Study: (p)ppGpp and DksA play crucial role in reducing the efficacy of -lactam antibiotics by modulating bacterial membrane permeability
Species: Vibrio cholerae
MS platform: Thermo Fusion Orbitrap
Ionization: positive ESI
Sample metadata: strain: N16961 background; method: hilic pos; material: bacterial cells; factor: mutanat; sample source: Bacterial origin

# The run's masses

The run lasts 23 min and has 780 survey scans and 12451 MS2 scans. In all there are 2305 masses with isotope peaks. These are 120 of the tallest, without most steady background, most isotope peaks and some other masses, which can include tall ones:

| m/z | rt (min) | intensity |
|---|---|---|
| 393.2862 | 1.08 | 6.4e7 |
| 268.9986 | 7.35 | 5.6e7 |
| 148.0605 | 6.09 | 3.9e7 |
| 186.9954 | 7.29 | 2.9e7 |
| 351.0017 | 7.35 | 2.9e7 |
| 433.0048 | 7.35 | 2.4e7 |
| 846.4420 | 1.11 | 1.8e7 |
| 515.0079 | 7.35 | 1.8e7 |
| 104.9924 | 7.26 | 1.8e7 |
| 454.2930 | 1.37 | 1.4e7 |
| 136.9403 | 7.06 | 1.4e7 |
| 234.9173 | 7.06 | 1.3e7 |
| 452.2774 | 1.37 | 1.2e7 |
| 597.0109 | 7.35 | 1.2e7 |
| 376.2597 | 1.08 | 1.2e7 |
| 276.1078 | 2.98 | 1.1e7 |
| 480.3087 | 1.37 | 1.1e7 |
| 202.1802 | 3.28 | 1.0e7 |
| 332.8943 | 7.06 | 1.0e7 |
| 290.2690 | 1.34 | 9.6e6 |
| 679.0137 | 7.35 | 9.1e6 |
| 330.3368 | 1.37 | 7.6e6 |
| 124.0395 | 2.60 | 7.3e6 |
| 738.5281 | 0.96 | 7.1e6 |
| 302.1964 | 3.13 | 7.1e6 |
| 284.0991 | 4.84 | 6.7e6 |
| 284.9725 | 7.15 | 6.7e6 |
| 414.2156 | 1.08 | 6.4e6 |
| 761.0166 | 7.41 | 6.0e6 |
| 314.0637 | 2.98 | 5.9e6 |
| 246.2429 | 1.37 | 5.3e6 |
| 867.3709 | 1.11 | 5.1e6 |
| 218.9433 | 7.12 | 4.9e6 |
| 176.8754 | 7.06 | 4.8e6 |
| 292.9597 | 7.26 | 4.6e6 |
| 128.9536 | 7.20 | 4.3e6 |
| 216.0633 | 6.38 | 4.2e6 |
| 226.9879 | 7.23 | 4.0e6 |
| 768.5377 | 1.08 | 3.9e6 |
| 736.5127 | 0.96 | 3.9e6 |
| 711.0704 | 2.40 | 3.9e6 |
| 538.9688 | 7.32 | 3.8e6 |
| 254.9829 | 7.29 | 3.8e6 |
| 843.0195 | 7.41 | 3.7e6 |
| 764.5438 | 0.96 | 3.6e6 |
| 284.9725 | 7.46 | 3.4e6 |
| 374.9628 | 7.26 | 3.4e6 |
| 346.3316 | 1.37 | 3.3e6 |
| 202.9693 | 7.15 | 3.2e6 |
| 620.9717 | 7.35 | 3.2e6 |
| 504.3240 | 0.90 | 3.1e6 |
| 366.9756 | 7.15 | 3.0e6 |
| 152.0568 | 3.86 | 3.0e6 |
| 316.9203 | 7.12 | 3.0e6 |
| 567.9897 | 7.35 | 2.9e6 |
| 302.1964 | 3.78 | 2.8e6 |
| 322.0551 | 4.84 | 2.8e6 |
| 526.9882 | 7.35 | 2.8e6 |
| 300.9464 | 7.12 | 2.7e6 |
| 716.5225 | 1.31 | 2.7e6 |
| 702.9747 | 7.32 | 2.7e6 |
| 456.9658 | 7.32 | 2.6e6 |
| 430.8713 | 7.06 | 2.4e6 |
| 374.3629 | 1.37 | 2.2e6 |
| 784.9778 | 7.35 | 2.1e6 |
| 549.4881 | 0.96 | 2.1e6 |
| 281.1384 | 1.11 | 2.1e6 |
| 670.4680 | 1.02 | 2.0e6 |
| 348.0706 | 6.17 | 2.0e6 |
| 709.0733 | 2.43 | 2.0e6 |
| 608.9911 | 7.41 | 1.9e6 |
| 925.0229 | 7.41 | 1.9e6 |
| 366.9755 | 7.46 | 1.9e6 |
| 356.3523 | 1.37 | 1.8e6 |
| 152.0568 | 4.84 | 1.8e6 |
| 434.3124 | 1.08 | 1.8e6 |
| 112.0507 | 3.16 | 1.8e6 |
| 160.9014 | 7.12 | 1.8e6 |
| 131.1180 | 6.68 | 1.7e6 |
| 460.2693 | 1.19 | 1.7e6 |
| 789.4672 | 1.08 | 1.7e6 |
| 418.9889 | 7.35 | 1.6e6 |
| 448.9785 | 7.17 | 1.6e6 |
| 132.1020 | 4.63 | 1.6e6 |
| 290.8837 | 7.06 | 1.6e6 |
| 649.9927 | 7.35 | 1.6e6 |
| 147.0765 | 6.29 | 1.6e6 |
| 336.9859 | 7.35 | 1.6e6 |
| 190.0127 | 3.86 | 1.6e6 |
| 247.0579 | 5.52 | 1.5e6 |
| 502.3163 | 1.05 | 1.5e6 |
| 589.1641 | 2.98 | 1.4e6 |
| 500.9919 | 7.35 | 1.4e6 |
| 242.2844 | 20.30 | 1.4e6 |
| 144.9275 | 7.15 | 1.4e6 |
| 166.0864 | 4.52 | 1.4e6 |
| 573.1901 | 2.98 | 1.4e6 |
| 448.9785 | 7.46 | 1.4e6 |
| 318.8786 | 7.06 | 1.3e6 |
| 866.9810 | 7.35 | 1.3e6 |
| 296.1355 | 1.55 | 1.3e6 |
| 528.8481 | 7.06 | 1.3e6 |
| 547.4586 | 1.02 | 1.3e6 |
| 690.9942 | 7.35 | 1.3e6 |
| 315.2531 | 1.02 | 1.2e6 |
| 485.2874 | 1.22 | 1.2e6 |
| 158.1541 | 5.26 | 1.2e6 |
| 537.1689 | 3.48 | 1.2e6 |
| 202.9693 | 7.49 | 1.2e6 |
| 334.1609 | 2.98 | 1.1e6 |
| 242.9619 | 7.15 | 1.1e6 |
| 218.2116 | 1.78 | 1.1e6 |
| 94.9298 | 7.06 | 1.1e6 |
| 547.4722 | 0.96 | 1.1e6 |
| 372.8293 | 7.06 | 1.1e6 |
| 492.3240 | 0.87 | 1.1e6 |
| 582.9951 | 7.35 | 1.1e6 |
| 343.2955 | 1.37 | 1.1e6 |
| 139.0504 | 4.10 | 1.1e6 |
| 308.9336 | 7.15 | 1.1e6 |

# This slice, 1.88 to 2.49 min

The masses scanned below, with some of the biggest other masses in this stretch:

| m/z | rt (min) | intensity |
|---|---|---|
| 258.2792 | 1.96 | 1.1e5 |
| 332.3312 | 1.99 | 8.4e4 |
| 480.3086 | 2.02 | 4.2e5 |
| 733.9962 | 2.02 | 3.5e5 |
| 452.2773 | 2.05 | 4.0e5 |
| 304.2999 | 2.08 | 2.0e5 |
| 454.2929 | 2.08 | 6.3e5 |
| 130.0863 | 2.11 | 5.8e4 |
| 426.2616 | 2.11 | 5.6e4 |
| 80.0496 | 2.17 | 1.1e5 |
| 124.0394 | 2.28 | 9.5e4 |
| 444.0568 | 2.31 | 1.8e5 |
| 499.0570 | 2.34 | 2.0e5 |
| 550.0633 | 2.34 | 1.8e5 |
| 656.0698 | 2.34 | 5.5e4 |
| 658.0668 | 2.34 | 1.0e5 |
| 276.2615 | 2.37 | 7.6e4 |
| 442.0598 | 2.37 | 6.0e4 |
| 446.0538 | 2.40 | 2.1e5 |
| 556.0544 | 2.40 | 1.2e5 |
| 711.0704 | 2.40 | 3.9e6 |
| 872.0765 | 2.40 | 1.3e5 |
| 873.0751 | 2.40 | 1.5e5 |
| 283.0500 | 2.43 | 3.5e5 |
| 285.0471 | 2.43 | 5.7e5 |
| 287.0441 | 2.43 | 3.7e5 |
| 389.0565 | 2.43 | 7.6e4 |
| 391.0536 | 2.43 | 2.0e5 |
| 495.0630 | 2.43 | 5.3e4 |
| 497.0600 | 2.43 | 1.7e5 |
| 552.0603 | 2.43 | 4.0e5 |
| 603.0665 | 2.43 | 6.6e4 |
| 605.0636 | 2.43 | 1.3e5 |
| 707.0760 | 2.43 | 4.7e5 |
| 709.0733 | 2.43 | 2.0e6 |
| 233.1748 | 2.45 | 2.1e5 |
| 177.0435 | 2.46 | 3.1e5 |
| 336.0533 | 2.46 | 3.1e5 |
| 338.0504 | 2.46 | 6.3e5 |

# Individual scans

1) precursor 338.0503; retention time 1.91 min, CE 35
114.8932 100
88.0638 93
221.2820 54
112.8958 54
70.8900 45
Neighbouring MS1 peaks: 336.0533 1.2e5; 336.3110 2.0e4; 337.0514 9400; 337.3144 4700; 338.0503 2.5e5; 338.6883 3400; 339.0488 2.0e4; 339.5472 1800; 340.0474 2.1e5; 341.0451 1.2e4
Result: Reads as inorganic or metal-containing ion. This scan alone may not settle the call. Estimated probability 0.78.

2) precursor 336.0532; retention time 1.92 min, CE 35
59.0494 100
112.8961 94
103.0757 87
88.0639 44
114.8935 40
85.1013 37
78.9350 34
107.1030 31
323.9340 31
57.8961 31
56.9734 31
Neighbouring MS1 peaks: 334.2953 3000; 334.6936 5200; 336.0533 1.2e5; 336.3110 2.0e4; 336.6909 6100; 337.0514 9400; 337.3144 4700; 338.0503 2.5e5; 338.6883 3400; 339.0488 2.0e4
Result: Best ion formula, uncertain: C11H15KN5O3S+. This ion alone may not settle the call. Estimated probability 0.62.
Annotated peaks:
  56.9734: H2KO+
  59.0494: C3H7O+
  85.1013: C6H13+
  103.0757: C5H11O2+

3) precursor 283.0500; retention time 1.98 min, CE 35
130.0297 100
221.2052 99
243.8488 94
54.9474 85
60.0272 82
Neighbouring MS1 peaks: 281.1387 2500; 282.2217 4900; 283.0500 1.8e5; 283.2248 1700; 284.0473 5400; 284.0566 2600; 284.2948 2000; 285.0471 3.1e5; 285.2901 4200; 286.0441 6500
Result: Best ion formula, uncertain: C10H11N4O4S+. Some main peaks are unassigned, so the spectrum may be mixed.

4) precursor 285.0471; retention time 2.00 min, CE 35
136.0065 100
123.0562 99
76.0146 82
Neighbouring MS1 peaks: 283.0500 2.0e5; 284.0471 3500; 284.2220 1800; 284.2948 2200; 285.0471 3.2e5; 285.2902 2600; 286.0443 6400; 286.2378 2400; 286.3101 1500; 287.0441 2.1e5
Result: [M+H]+ of C10H12N4O2S2, probably Sulfaethidole, CCc1nnc(NS(=O)(=O)c2ccc(N)cc2)s1. This scan alone may not settle the call. Estimated probability 0.71.
Candidates for C10H12N4O2S2 [M+H]+, with the chance of each:
  Sulfaethidole, CCc1nnc(NS(=O)(=O)c2ccc(N)cc2)s1 71%
  none of these 29%
Annotated peaks:
  123.0562: C6H7N2O+ (loss of C4H6N2OS2)

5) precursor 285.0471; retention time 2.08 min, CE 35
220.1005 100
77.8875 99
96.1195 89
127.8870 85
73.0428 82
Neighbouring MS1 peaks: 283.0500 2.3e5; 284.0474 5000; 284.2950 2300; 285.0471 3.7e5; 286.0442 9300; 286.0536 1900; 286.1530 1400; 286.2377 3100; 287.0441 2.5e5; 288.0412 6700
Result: Best ion formula, uncertain: C10H13N4O2S2+. This scan alone may not settle the call. Some main peaks are unassigned, so the spectrum may be mixed.

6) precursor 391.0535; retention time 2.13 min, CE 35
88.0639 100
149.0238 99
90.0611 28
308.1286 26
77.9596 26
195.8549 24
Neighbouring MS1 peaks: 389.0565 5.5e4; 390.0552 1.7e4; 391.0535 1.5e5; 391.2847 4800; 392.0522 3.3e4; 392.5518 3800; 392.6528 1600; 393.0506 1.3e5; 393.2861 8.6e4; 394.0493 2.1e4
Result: Formula candidates: C16H15N4O4S2+, score 0.20. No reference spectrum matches.

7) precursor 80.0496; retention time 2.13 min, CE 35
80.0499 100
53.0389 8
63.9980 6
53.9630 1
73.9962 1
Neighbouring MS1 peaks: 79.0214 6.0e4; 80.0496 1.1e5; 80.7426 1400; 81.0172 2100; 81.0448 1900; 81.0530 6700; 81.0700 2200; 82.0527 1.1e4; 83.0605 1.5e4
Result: Composition C5H6N+; not identified further. This scan alone may not settle the call.

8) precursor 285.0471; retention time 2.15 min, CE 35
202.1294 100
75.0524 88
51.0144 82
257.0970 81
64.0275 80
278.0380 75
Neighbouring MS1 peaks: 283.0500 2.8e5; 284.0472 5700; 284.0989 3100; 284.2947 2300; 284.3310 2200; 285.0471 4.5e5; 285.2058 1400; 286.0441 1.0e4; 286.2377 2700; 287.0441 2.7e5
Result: Best ion formula, uncertain: C10H13N4O2S2+. This scan alone may not settle the call. Some main peaks are unassigned, so the spectrum may be mixed.

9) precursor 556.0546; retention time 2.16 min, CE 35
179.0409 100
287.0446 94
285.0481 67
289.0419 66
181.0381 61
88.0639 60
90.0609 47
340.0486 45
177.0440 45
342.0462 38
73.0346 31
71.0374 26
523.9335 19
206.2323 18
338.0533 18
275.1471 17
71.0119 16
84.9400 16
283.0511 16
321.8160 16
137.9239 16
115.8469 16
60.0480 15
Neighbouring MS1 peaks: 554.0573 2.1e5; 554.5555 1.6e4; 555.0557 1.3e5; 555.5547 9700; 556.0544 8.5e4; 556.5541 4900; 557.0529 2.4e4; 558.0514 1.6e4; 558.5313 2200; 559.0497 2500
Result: Formula candidates: C17H22N3O14S2+, score 0.62. The first would be C17H21N3O14S2 as [M+H]+. If C17H22N3O14S2+: fragments: 287.0446 C8H15O9S+, 285.0481 C9H17O6S2+. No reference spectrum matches.

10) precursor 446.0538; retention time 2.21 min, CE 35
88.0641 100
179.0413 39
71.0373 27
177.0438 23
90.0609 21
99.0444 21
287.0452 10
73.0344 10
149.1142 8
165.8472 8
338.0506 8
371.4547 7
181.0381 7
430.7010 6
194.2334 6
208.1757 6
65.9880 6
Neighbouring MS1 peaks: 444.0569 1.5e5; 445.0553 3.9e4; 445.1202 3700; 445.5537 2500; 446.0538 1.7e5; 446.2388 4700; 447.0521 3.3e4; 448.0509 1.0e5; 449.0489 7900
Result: Formula: undetermined. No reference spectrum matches.

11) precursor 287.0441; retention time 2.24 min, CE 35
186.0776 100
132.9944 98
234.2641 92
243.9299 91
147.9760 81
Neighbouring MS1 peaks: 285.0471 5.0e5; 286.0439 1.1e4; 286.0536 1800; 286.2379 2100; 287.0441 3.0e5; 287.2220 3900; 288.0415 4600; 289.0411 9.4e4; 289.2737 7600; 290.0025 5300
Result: Best ion formula, uncertain: C10H13N4O2S2+. The selected precursor is its M+2 isotope peak.

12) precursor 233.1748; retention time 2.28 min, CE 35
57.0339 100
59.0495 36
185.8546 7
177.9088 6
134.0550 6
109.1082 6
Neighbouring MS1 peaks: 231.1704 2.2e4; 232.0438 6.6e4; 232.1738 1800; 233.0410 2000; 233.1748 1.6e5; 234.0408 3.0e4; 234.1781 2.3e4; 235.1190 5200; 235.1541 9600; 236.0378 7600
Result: Best ion formula, uncertain: C12H25O4+. Estimated probability 0.82.
Candidates, with the chance of each:
  Tetrapropylene glycol, CC(O)COC(C)COC(C)COC(C)CO as [M+H-H2O]+ 5%
  CC=COCC(C)OCC(C)OCC(C)O as [M+H]+ 5%
  CC=COC(C)COCC(C)OCC(C)O as [M+H]+ (in silico) 5%
  3-[3-(3-prop-2-enoxypropoxy)propoxy]propan-1-ol, C=CCOCCCOCCCOCCCO as [M+H]+ 4%
  none of these 81%
Annotated peaks:
  57.0339: C3H5O+ (loss of C9H20O3)
  59.0495: C3H7O+ (loss of C9H18O3)

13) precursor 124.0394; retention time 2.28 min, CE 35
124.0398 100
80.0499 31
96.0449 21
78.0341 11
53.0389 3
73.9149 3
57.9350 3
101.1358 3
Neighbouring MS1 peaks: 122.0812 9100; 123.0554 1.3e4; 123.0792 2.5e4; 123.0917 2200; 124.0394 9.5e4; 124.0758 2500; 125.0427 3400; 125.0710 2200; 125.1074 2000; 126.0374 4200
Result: [M+H]+ of C6H5NO2; probably nicotinic acid, O=C(O)c1cccnc1 or a near isomer. Estimated probability 0.73. Likely class: Pyridines and derivatives.
Candidates for C6H5NO2 [M+H]+, with the chance of each:
  nicotinic acid, O=C(O)c1cccnc1 47%
  Isonicotinic acid, O=C(O)c1ccncc1 7%
  1,4-dihydrofuro[3,4-b]pyrrol-6-one, O=C1OCc2cc[nH]c21 3%
  none of these 43%
Annotated peaks:
  53.0389: C4H5+ (loss of C2HNO2)
  78.0341: C5H4N+ (loss of CH2O2)
  80.0499: C5H6N+ (loss of CO2)
  96.0449: C5H6NO+ (loss of CO)
  124.0398: C6H6NO2+ (precursor)

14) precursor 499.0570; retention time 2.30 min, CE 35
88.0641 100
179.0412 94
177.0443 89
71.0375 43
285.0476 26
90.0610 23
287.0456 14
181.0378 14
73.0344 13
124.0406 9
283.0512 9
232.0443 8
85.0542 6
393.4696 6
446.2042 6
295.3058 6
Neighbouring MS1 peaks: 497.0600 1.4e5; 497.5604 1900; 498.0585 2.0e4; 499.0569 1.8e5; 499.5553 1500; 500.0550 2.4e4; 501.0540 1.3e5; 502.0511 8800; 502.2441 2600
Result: Formula: undetermined. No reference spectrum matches.

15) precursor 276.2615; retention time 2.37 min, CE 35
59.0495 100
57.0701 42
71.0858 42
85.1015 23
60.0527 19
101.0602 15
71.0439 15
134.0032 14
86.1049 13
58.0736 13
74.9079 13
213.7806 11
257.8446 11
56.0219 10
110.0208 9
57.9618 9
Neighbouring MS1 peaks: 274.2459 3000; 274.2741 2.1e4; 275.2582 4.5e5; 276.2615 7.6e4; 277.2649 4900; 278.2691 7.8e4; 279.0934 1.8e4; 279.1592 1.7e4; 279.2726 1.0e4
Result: C16H35O3+; most likely C16H34O3 as [M+H]+. No structure assigned. The selected precursor is its M+1 isotope peak. Estimated probability 0.91.

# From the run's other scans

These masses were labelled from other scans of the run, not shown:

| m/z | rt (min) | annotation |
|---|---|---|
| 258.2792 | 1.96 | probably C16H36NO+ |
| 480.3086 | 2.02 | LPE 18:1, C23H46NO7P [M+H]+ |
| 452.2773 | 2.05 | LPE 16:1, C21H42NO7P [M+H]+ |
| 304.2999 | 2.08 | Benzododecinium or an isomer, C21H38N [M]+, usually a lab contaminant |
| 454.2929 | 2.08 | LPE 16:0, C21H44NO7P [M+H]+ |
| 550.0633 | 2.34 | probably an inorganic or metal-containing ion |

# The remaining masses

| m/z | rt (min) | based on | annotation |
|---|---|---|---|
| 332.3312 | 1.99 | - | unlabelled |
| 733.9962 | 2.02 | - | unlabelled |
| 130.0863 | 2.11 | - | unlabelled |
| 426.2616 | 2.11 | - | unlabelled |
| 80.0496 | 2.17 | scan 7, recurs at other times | probably C5H6N+ (perhaps background, or a peak's tail) |
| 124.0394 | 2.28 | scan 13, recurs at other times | likely nicotinic acid or an isomer, C6H5NO2 [M+H]+ (perhaps background, or a peak's tail) |
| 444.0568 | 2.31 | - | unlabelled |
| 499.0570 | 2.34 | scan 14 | unlabelled |
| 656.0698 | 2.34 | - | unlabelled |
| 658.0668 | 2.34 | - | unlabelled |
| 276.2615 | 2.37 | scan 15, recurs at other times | perhaps an isotope peak of C16H35O3+ (perhaps background, or a peak's tail) |
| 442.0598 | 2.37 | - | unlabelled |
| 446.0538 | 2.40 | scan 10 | unlabelled |
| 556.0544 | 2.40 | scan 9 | unlabelled |
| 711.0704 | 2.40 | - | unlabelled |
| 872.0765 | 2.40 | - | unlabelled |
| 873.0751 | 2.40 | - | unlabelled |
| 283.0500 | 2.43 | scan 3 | tentatively C10H11N4O4S+ (the spectrum may be mixed) |
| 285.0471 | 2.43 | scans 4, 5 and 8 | likely Sulfaethidole, C10H12N4O2S2 [M+H]+, often an added standard |
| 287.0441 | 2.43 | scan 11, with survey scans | probably an isotope peak of 285.0471 |
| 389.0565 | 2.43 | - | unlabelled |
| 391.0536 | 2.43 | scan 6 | unlabelled |
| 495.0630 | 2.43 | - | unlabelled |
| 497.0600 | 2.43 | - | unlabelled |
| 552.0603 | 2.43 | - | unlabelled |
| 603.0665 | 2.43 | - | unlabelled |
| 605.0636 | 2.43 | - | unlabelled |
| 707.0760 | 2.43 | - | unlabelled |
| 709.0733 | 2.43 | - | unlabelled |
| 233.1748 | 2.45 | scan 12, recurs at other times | tentatively C12H25O4+ (perhaps background, or a peak's tail) |
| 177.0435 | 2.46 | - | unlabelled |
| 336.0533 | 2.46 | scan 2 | tentatively C11H15KN5O3S+ |
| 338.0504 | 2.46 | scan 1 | probably an inorganic or metal-containing ion |